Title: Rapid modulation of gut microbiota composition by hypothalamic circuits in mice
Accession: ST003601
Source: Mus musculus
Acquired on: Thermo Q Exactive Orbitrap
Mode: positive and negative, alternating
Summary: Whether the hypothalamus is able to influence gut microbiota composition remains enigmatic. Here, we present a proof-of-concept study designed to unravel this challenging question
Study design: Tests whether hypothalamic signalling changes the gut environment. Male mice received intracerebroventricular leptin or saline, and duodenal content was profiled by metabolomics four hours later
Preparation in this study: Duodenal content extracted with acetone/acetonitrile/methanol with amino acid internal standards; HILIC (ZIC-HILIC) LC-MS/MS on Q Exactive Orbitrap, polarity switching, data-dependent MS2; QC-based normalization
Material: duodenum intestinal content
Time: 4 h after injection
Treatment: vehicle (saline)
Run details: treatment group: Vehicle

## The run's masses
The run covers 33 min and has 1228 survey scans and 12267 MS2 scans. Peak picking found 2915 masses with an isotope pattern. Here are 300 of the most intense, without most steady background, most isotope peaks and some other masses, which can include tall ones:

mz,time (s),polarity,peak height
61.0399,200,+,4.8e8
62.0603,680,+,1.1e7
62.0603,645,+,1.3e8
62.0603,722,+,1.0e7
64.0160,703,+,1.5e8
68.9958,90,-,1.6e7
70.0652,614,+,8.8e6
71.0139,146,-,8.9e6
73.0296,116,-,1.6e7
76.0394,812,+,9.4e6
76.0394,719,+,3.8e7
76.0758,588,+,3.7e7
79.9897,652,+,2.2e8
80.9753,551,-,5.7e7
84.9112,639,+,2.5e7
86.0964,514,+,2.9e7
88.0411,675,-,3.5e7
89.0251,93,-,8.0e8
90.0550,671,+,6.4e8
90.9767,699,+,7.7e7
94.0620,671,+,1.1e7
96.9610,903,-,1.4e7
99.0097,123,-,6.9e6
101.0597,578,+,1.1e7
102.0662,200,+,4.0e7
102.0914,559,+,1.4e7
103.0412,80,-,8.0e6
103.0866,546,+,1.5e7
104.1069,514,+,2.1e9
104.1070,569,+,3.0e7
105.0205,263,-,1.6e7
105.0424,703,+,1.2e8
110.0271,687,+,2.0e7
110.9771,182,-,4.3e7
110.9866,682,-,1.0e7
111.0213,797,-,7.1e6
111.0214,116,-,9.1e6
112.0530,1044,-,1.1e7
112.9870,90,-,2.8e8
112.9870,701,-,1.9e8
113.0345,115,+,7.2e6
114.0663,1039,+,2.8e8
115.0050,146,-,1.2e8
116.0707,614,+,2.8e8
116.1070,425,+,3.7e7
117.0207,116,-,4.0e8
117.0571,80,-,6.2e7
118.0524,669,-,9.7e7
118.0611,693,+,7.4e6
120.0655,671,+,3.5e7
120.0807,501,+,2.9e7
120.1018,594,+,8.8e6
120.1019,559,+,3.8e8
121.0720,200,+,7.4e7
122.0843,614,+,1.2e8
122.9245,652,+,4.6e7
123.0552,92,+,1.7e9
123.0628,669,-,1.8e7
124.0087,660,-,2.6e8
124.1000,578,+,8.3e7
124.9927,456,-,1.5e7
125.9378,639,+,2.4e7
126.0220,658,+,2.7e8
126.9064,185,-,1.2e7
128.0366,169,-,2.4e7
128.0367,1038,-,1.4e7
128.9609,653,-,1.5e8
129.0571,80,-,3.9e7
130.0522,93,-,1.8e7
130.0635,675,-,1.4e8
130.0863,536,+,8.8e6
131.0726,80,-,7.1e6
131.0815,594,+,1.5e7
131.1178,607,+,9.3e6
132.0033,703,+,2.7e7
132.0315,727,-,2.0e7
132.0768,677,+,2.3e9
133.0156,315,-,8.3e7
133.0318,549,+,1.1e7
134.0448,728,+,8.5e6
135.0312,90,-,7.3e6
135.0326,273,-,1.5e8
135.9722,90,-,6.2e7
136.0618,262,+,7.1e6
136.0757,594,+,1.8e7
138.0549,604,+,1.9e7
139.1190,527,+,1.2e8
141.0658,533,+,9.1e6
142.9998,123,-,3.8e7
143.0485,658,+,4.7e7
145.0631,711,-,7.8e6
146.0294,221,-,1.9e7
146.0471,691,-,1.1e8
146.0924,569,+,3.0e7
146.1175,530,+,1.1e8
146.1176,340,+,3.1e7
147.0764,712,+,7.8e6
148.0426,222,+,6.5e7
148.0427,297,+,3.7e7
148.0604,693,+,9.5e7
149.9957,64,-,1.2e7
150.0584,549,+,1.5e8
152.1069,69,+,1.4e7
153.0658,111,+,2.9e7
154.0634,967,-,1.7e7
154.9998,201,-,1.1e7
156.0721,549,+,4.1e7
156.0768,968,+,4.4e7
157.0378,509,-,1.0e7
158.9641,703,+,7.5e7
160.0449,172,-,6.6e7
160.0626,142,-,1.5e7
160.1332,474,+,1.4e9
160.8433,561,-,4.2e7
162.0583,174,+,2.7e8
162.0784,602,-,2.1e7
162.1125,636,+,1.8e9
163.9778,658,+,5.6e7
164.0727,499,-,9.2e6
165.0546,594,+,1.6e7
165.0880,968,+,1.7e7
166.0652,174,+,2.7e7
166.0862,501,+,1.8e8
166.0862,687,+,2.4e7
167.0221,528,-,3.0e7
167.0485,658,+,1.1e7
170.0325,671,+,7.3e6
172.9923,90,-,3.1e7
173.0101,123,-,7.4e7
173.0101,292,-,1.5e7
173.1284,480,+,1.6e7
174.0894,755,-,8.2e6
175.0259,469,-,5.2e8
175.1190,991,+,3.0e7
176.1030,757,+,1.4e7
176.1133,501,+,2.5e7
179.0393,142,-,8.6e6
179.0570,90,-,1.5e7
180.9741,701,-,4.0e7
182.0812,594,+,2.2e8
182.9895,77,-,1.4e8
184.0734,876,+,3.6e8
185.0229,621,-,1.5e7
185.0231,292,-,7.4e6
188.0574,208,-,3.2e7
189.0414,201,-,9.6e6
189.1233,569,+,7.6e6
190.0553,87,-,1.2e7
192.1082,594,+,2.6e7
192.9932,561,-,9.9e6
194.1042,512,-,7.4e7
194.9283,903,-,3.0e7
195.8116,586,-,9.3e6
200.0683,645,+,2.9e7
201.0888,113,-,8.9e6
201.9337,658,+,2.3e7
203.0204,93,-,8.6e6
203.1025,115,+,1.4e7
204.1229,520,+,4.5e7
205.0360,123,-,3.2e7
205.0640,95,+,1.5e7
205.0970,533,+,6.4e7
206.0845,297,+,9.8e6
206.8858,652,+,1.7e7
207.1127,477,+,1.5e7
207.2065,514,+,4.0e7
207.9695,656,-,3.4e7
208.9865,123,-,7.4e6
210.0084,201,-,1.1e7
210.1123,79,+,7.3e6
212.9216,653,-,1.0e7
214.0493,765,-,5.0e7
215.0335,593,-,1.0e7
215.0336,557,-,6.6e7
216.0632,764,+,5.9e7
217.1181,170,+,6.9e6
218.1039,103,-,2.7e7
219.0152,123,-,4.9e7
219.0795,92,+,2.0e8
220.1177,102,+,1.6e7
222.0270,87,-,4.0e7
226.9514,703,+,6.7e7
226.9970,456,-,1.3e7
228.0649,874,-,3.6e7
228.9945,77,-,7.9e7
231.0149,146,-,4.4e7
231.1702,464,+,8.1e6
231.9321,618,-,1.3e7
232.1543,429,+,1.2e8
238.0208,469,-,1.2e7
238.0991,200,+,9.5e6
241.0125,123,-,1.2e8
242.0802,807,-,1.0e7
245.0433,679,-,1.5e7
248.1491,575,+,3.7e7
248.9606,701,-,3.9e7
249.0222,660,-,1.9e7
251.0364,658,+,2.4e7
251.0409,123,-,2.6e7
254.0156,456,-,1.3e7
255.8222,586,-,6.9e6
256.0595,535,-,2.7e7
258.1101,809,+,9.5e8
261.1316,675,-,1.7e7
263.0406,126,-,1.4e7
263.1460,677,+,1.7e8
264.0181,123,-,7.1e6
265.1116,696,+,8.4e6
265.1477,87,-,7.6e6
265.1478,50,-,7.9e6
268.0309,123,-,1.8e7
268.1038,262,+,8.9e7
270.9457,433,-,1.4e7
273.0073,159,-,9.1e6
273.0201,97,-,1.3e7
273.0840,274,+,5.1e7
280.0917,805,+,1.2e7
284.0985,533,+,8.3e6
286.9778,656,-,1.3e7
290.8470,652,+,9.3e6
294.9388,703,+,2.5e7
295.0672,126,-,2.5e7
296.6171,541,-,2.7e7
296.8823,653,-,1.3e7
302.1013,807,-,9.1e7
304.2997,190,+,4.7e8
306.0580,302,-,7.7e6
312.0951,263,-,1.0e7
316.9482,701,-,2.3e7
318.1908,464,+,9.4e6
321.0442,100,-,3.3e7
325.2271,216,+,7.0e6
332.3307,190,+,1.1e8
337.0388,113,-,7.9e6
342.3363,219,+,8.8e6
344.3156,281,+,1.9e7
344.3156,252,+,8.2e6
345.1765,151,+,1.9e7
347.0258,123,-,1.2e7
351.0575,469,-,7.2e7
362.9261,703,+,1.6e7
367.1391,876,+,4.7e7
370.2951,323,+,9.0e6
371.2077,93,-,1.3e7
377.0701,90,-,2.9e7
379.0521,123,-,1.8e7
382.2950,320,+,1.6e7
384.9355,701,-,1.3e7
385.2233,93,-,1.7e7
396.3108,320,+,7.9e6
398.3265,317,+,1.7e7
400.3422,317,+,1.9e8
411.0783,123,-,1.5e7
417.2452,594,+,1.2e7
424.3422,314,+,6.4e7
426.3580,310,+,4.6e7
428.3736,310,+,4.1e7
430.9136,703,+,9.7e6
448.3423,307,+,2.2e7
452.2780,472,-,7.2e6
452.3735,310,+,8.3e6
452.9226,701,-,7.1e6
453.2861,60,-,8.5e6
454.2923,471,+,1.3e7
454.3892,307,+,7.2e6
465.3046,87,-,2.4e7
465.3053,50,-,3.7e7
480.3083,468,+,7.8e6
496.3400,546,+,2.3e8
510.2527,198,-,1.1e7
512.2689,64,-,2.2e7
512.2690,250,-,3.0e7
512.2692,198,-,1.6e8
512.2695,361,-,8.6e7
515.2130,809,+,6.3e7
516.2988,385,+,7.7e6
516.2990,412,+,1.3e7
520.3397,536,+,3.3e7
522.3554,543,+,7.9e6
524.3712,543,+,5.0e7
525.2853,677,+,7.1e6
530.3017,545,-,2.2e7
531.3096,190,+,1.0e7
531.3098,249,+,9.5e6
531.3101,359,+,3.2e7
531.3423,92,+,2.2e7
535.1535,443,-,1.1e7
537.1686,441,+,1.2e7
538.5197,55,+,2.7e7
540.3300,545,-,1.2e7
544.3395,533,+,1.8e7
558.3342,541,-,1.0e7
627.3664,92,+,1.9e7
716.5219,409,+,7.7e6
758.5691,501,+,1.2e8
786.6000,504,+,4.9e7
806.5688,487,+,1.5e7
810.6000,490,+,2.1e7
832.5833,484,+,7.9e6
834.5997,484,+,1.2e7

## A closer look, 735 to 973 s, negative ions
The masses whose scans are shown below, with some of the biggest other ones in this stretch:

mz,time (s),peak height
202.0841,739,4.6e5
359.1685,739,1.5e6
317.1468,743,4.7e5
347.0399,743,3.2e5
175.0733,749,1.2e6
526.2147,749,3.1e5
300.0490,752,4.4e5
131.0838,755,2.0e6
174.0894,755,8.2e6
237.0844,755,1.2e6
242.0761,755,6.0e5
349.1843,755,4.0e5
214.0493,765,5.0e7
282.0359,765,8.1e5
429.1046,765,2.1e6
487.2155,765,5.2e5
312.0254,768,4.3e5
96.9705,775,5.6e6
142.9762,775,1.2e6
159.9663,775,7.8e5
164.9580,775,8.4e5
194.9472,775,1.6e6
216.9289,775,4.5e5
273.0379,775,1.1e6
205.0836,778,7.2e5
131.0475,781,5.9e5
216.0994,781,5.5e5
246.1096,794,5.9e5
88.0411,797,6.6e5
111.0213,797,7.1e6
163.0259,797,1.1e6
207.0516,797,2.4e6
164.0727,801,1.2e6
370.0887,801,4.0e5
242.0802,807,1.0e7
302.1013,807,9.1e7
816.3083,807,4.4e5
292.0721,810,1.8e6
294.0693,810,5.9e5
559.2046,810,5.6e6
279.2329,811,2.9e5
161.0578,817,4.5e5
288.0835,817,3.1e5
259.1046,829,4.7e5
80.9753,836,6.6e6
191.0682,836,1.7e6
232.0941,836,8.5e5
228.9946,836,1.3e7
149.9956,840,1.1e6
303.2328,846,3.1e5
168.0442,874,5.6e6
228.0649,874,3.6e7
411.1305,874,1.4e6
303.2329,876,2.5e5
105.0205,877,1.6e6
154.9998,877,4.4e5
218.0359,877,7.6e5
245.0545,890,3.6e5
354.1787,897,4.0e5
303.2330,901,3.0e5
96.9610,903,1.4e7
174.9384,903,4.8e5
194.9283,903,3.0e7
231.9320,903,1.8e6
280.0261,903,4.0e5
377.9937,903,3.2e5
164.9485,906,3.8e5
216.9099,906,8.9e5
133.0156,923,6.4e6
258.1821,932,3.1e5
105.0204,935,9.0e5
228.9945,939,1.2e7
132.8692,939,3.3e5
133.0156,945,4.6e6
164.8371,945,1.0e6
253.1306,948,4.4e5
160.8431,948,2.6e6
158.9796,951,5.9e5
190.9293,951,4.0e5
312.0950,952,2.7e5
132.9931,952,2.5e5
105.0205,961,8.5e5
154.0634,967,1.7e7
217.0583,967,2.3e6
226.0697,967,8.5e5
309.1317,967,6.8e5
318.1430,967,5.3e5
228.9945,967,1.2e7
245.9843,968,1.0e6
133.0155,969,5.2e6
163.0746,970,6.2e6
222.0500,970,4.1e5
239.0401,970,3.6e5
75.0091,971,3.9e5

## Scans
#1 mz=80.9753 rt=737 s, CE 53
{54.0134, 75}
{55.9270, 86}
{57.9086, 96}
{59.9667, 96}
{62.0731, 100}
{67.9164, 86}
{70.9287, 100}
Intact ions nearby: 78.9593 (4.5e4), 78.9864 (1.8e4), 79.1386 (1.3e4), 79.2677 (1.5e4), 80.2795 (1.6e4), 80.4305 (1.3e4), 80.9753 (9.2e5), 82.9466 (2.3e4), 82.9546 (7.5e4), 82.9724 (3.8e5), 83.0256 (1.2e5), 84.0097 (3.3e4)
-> Reads as inorganic or metal-containing ion. Confidence 0.65.

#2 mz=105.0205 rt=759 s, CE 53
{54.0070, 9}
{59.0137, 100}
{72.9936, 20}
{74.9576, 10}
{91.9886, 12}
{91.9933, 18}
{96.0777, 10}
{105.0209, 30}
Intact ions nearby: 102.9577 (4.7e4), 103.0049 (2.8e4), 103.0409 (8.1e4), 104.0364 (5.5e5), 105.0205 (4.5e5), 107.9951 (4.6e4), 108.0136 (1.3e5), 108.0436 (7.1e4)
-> Neutral losses: CH4O to 72.9936. Low-mass fragments fit 72.9936 C2HO3-, 59.0137 C2H3O2-. Formula: undetermined. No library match.

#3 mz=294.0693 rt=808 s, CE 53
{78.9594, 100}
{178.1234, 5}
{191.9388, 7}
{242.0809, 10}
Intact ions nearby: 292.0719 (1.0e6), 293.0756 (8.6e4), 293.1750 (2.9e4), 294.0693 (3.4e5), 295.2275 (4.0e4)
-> Likely Glycero-3-phosphocholine, C[N+](C)(C)CCOP(=O)([O-])OCC(O)CO (C8H20NO6P, [M+Cl]-). The selected precursor is its M+2 isotope peak. Confidence 0.75.

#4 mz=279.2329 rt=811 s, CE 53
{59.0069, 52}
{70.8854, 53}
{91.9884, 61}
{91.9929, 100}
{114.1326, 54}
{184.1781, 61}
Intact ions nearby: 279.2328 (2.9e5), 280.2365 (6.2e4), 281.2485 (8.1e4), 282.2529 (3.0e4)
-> Ion formula probably C18H31O2-. Some main peaks are unassigned, so the spectrum may be mixed.

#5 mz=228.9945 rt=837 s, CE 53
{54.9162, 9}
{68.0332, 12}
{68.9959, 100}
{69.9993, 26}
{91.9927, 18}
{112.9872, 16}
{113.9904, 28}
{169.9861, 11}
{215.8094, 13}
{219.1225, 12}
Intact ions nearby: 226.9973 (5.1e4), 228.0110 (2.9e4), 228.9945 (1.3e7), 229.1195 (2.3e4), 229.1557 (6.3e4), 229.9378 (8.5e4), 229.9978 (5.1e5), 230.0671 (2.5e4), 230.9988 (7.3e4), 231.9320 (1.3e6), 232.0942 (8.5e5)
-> The ion is C4H3F6O4-. A better scan would help confirm this.

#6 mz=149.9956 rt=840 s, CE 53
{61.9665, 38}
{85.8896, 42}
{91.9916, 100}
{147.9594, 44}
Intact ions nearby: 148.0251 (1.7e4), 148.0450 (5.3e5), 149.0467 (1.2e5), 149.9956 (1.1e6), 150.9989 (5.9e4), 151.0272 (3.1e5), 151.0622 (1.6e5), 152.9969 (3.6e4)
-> Reads as inorganic or metal-containing ion. Confidence 0.65.

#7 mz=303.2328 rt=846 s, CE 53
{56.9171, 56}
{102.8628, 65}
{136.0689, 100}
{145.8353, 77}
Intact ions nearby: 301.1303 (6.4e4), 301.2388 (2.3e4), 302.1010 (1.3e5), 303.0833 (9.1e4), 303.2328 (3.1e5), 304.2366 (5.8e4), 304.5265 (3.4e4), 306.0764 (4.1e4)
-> Ion formula probably C20H31O2-. Some main peaks are unassigned, so the spectrum may be mixed.

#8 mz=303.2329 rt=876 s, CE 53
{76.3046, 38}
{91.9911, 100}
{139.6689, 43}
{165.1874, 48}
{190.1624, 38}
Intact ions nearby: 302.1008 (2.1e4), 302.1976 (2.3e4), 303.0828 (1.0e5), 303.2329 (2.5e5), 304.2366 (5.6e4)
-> Ion formula probably C20H31O2-. Some main peaks are unassigned, so the spectrum may be mixed.

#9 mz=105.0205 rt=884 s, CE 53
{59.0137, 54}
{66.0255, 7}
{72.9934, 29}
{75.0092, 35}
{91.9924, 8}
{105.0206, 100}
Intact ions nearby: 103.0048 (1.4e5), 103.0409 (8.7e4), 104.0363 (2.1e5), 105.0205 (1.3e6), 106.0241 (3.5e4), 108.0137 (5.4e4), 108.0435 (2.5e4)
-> Neutral losses: CH2O to 75.0092, CH4O to 72.9934. Low-mass fragments fit 75.0092 C2H3O3-, 72.9934 C2HO3-, 59.0137 C2H3O2-. Formula: undetermined. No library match.

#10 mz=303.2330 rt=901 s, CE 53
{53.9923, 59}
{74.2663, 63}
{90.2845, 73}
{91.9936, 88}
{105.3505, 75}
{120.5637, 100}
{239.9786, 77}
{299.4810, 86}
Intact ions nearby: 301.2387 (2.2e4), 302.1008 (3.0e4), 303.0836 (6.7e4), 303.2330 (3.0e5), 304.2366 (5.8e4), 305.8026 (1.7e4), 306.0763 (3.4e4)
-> Ion formula probably C20H31O2-. Some main peaks are unassigned, so the spectrum may be mixed.

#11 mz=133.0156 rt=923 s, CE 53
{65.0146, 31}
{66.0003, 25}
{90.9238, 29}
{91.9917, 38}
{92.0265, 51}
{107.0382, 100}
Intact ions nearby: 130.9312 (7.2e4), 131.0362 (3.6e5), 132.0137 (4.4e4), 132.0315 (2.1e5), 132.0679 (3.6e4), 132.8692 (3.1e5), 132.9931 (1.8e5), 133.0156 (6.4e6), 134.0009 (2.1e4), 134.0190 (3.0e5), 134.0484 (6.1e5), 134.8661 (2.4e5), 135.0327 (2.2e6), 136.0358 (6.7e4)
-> Ion formula probably C5HN4O-. A better scan would help confirm this. Some main peaks are unassigned, so the spectrum may be mixed.

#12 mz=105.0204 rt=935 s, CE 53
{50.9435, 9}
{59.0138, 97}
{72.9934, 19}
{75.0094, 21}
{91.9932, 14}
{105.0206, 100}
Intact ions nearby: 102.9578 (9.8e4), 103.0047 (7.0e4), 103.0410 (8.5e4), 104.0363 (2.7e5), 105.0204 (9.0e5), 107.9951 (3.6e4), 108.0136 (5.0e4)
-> Neutral losses: CH2O to 75.0094, CH4O to 72.9934. Low-mass fragments fit 72.9934 C2HO3-, 59.0138 C2H3O2-. Formula: undetermined. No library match.

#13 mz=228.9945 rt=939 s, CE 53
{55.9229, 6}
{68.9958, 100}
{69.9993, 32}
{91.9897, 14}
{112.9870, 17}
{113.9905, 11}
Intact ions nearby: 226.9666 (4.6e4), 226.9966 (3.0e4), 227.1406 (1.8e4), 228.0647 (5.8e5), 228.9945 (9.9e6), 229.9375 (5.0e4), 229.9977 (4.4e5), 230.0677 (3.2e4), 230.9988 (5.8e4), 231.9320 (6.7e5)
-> The ion is C4H3F6O4-. A better scan would help confirm this. Confidence 0.97.
Fragment ions: 68.9958: CF3-

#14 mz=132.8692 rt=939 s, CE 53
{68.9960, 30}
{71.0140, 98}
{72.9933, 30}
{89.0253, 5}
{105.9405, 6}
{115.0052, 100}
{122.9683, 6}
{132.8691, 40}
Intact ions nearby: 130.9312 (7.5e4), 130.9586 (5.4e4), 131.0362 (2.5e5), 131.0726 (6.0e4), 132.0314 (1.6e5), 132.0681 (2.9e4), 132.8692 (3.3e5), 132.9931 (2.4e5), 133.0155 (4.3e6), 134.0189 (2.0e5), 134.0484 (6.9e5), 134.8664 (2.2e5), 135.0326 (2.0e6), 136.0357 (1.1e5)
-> Formula: undetermined. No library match. The spectrum may be mixed.

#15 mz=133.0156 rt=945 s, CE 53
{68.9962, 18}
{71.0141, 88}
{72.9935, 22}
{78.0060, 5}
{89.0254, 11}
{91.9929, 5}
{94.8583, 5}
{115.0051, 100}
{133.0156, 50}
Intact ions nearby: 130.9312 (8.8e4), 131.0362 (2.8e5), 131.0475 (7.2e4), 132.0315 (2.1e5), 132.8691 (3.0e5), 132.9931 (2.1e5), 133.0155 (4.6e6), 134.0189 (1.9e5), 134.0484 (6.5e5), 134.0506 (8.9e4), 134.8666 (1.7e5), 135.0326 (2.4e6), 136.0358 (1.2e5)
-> Ion formula probably C5HN4O-. A better scan would help confirm this.

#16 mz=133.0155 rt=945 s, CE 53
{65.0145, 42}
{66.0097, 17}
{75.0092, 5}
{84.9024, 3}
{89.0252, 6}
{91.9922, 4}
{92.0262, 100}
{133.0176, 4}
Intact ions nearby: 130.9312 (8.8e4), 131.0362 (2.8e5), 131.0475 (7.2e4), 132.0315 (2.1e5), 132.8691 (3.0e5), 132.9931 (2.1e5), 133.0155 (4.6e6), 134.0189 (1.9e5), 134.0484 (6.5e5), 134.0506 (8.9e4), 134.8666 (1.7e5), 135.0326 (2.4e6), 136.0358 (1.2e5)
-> Ion formula probably C5HN4O-. Some main peaks are unassigned, so the spectrum may be mixed.

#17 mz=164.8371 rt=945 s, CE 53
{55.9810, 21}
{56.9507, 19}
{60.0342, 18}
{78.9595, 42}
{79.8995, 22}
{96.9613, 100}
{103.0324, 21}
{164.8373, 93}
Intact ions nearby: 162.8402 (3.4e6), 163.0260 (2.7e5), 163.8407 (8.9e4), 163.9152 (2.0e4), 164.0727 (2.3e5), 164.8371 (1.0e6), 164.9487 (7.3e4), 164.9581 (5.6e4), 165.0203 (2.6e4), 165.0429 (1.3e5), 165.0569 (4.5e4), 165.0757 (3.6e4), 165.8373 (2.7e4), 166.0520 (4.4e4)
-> Reads as inorganic or metal-containing ion. Confidence 0.80.

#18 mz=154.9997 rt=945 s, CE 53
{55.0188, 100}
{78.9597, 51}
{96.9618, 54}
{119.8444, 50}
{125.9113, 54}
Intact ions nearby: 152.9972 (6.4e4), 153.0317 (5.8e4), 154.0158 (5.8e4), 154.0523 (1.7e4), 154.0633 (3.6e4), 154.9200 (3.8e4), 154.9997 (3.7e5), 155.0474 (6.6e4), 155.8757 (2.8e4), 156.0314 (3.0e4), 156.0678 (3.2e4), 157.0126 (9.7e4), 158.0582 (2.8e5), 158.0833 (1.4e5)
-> Reads as inorganic or metal-containing ion. Confidence 0.65.

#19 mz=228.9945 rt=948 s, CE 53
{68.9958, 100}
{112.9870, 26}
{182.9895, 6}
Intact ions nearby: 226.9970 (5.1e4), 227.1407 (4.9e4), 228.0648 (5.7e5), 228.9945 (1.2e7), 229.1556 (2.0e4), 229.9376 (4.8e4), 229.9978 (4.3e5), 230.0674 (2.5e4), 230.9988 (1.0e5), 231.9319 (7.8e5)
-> Ion formula probably C4H3F6O4-. Confidence 0.84.
Fragment ions: 182.9895: C3HF6O2- | 68.9958: CF3-

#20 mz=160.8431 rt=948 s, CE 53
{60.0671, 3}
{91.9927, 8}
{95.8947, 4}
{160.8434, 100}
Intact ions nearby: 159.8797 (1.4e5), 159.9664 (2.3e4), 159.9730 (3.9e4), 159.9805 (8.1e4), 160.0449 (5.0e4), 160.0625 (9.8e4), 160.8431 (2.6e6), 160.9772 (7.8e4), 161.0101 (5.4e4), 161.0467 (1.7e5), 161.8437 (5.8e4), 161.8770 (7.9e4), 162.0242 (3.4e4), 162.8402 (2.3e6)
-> Reads as inorganic or metal-containing ion. A better scan would help confirm this. Confidence 0.78.

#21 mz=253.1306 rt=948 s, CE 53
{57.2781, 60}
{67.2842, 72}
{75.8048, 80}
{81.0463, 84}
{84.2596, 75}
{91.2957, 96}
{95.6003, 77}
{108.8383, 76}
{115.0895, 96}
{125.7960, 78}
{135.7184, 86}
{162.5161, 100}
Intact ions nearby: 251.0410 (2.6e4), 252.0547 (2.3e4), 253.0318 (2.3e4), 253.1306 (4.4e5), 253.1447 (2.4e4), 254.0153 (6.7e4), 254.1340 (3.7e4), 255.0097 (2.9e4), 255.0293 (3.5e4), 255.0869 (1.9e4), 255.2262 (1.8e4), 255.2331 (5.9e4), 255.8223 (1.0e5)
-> Ion formula probably C11H17N4O3-. A better scan would help confirm this. Some main peaks are unassigned, so the spectrum may be mixed.

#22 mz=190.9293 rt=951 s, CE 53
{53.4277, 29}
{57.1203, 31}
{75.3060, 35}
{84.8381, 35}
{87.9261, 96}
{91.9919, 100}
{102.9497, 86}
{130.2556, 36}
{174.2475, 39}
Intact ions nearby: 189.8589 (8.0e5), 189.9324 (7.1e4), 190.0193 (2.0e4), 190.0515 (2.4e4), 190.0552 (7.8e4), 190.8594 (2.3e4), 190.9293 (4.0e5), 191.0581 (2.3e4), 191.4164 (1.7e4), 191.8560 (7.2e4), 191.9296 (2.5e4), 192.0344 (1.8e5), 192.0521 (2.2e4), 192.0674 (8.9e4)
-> Reads as inorganic or metal-containing ion. A better scan would help confirm this. Confidence 0.78.

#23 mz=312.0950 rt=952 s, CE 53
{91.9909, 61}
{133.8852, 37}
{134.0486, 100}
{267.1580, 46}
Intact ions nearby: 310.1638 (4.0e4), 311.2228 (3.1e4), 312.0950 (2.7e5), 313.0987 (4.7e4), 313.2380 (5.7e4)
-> Tentatively Adenosine, Nc1ncnc2c1ncn2C1OC(CO)C(O)C1O or a related isomer (C10H13N5O4, [M+HCOO]-). Confidence 0.52.
Structure candidates for C10H13N5O4 [M+HCOO]-, most likely first: Adenosine, Nc1ncnc2c1ncn2C1OC(CO)C(O)C1O 0.38 | not listed 0.62
Fragment ions: 134.0486: C7H6N2O-•

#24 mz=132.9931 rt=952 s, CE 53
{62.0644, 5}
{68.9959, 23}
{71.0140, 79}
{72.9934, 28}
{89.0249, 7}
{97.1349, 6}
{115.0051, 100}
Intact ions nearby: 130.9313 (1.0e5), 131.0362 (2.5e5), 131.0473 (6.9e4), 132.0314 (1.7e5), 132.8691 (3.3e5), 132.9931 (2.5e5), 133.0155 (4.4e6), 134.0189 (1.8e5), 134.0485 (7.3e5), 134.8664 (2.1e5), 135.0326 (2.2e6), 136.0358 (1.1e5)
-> Low-mass fragments fit 71.0140 C3H3O2-. Formula: undetermined. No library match. The spectrum may be mixed.

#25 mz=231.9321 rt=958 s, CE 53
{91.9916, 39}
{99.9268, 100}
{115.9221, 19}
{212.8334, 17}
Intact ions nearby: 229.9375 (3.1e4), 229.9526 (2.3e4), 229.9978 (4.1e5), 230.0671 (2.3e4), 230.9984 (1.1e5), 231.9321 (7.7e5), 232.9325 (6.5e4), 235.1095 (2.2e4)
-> Reads as inorganic or metal-containing ion. Confidence 0.65.

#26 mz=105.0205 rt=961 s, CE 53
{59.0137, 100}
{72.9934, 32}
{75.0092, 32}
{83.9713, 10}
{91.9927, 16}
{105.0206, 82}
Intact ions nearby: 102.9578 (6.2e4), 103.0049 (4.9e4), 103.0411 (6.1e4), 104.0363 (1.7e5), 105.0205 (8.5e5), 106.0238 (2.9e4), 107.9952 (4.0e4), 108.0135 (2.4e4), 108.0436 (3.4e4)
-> Neutral losses: CH2O to 75.0092, CH4O to 72.9934. Low-mass fragments fit 75.0092 C2H3O3-, 72.9934 C2HO3-, 59.0137 C2H3O2-. Formula: undetermined. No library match.

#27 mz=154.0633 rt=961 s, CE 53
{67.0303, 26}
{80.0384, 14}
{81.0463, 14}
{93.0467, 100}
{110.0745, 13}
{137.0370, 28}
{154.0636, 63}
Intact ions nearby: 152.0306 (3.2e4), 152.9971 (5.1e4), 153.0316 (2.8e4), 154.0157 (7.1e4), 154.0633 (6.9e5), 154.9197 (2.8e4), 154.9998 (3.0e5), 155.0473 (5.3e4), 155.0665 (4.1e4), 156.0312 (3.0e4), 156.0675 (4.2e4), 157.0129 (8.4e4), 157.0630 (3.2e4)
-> Neutral losses: NH3 to 137.0370, CO2 to 110.0745. Low-mass fragments fit 81.0463 C4H5N2-, 67.0303 C3H3N2-. Formula: undetermined. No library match.

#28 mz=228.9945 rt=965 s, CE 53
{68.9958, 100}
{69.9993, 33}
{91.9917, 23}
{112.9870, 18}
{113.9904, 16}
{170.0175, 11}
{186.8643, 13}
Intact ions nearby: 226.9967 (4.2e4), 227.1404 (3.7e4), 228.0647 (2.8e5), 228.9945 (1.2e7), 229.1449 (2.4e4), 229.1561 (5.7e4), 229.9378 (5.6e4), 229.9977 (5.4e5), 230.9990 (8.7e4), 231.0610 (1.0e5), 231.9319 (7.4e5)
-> The ion is C4H3F6O4-. Confidence 0.97. Likely class: Organooxygen compounds. A better scan would help confirm this.
Fragment ions: 68.9958: CF3-

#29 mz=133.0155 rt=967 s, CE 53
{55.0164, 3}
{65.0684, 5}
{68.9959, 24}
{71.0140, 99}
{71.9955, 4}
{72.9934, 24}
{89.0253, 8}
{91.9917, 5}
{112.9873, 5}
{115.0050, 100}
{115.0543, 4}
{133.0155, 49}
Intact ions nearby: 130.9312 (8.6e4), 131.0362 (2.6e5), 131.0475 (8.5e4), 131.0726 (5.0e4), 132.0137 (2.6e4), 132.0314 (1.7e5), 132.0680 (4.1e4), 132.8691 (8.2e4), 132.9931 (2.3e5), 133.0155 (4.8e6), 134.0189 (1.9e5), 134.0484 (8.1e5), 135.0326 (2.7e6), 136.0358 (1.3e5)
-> Ion formula probably C5HN4O-. A better scan would help confirm this.

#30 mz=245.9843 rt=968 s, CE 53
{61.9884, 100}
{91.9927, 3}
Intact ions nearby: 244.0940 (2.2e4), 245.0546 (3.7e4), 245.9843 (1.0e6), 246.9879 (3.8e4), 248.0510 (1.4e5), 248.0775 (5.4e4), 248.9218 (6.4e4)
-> Tentative formulas, best first: C4H9NO7PS-, score 0.54. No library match.

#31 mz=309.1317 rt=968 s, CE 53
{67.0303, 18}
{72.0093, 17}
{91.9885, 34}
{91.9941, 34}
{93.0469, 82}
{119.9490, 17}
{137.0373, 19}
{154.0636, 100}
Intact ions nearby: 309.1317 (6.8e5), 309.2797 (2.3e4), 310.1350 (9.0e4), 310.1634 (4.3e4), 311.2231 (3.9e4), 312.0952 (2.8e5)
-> Ion formula probably C12H17N6O4-. A better scan would help confirm this. Confidence 0.82.
Fragment ions: 154.0636: C8H10O3-• | 93.0469: C5H5N2- | 72.0093: C2H2NO2- | 67.0303: C3H3N2-

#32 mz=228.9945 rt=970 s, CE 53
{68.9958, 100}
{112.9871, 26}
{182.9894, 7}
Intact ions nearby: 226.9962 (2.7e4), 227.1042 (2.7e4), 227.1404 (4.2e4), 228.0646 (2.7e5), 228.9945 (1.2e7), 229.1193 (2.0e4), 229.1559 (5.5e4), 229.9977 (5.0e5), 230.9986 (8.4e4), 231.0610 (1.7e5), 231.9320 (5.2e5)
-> Ion formula probably C4H3F6O4-. Confidence 0.84.
Fragment ions: 182.9894: C3HF6O2- | 68.9958: CF3-

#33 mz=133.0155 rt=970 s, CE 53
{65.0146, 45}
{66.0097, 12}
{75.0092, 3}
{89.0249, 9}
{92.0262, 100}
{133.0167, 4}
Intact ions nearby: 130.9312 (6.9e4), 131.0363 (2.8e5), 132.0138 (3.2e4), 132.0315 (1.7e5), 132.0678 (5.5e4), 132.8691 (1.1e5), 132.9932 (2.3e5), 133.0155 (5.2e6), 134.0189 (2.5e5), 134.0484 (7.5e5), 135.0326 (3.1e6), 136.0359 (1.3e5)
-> Ion formula probably C5HN4O-. Some main peaks are unassigned, so the spectrum may be mixed.

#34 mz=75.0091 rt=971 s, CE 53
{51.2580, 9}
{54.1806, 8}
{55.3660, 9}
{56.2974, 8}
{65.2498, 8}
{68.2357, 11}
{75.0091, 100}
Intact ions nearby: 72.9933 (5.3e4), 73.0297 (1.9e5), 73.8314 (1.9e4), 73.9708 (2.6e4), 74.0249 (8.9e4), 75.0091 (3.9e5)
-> The ion is C2H3O3-. A better scan would help confirm this.

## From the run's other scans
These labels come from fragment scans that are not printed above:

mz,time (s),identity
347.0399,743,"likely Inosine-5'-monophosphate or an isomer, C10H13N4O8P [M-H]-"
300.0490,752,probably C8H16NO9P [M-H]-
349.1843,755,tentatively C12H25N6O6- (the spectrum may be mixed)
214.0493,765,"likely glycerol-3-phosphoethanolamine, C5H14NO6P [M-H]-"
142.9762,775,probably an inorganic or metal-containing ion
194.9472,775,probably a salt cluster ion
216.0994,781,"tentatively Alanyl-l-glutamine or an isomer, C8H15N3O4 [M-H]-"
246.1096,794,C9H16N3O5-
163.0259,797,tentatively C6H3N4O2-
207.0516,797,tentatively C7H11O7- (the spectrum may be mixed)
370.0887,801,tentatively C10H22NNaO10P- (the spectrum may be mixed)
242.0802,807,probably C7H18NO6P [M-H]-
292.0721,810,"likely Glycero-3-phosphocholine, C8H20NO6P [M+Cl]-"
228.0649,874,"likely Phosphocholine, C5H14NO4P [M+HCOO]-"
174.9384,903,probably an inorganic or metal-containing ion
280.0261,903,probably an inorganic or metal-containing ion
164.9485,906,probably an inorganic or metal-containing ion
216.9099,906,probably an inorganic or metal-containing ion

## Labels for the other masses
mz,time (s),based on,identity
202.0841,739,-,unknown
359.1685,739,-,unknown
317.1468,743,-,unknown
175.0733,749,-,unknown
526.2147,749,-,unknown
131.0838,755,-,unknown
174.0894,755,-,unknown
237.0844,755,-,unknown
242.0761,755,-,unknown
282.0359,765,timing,probably [M-H+HCOONa]- of the molecule that gives 214.0493 (likely glycerol-3-phosphoethanolamine)
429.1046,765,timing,probably [2M-H]- of the molecule that gives 214.0493 (likely glycerol-3-phosphoethanolamine)
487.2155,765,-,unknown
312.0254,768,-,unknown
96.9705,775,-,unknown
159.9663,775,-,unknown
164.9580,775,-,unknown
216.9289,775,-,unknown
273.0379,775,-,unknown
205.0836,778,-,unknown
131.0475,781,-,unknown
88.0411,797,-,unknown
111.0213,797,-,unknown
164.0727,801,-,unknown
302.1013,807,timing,probably [M+HCOO]- of the molecule that gives 292.0721 (likely Glycero-3-phosphocholine)
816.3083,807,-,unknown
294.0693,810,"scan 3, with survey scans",probably an isotope peak of 292.0721
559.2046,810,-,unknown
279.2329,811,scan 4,tentatively C18H31O2- (the spectrum may be mixed)
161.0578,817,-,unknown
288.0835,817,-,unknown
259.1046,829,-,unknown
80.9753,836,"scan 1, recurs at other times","probably an inorganic or metal-containing ion (perhaps background, or a peak's tail)"
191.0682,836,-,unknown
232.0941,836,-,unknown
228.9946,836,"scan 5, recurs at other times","probably C4H3F6O4- (perhaps background, or a peak's tail)"
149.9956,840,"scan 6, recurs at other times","probably an inorganic or metal-containing ion (perhaps background, or a peak's tail)"
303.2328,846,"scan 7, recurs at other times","tentatively C20H31O2- (the spectrum may be mixed) (perhaps background, or a peak's tail)"
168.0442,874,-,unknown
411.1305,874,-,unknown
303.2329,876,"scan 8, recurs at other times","tentatively C20H31O2- (the spectrum may be mixed) (perhaps background, or a peak's tail)"
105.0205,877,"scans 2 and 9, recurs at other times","unknown (perhaps background, or a peak's tail)"
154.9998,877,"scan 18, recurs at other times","probably an inorganic or metal-containing ion (perhaps background, or a peak's tail)"
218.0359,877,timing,probably [M+Cl]- of the molecule that gives 228.0649 (likely Phosphocholine)
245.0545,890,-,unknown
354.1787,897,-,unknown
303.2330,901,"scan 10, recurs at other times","tentatively C20H31O2- (the spectrum may be mixed) (perhaps background, or a peak's tail)"
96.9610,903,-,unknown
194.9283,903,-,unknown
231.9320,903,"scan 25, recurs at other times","probably an inorganic or metal-containing ion (perhaps background, or a peak's tail)"
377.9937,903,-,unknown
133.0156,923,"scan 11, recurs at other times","tentatively C5HN4O- (the spectrum may be mixed) (perhaps background, or a peak's tail)"
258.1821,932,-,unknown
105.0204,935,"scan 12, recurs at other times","unknown (perhaps background, or a peak's tail)"
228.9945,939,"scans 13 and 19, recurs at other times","probably C4H3F6O4- (perhaps background, or a peak's tail)"
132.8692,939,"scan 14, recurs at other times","unknown (perhaps background, or a peak's tail)"
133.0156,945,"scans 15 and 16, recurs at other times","tentatively C5HN4O- (perhaps background, or a peak's tail)"
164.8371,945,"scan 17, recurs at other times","probably an inorganic or metal-containing ion (perhaps background, or a peak's tail)"
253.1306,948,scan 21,tentatively C11H17N4O3- (the spectrum may be mixed)
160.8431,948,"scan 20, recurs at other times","probably an inorganic or metal-containing ion (perhaps background, or a peak's tail)"
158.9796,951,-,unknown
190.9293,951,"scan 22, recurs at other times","probably an inorganic or metal-containing ion (perhaps background, or a peak's tail)"
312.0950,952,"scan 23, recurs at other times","tentatively Adenosine or an isomer, C10H13N5O4 [M+HCOO]- (perhaps background, or a peak's tail)"
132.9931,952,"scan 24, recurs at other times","unknown (perhaps background, or a peak's tail)"
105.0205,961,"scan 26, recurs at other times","unknown (perhaps background, or a peak's tail)"
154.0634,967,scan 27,unknown
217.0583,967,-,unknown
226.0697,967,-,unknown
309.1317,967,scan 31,tentatively C12H17N6O4-
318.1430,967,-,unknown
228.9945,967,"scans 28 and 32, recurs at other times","probably C4H3F6O4- (perhaps background, or a peak's tail)"
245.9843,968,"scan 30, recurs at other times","unknown (perhaps background, or a peak's tail)"
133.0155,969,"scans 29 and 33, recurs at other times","tentatively C5HN4O- (perhaps background, or a peak's tail)"
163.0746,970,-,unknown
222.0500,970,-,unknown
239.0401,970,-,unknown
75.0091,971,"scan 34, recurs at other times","probably C2H3O3- (perhaps background, or a peak's tail)"

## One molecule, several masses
- At 765 s, 3 masses probably come from one molecule, likely glycerol-3-phosphoethanolamine (C5H14NO6P): 214.0493 [M-H]-, 282.0359 [M-H+HCOONa]- and 429.1046 [2M-H]-.
- At 810 s, 2 masses probably come from one molecule, likely Glycero-3-phosphocholine (C8H20NO6P): 292.0721 [M+Cl]- and 302.1013 [M+HCOO]-.
- At 874 s, 2 masses probably come from one molecule, likely Phosphocholine (C5H14NO4P): 228.0649 [M+HCOO]- and 218.0359 [M+Cl]-.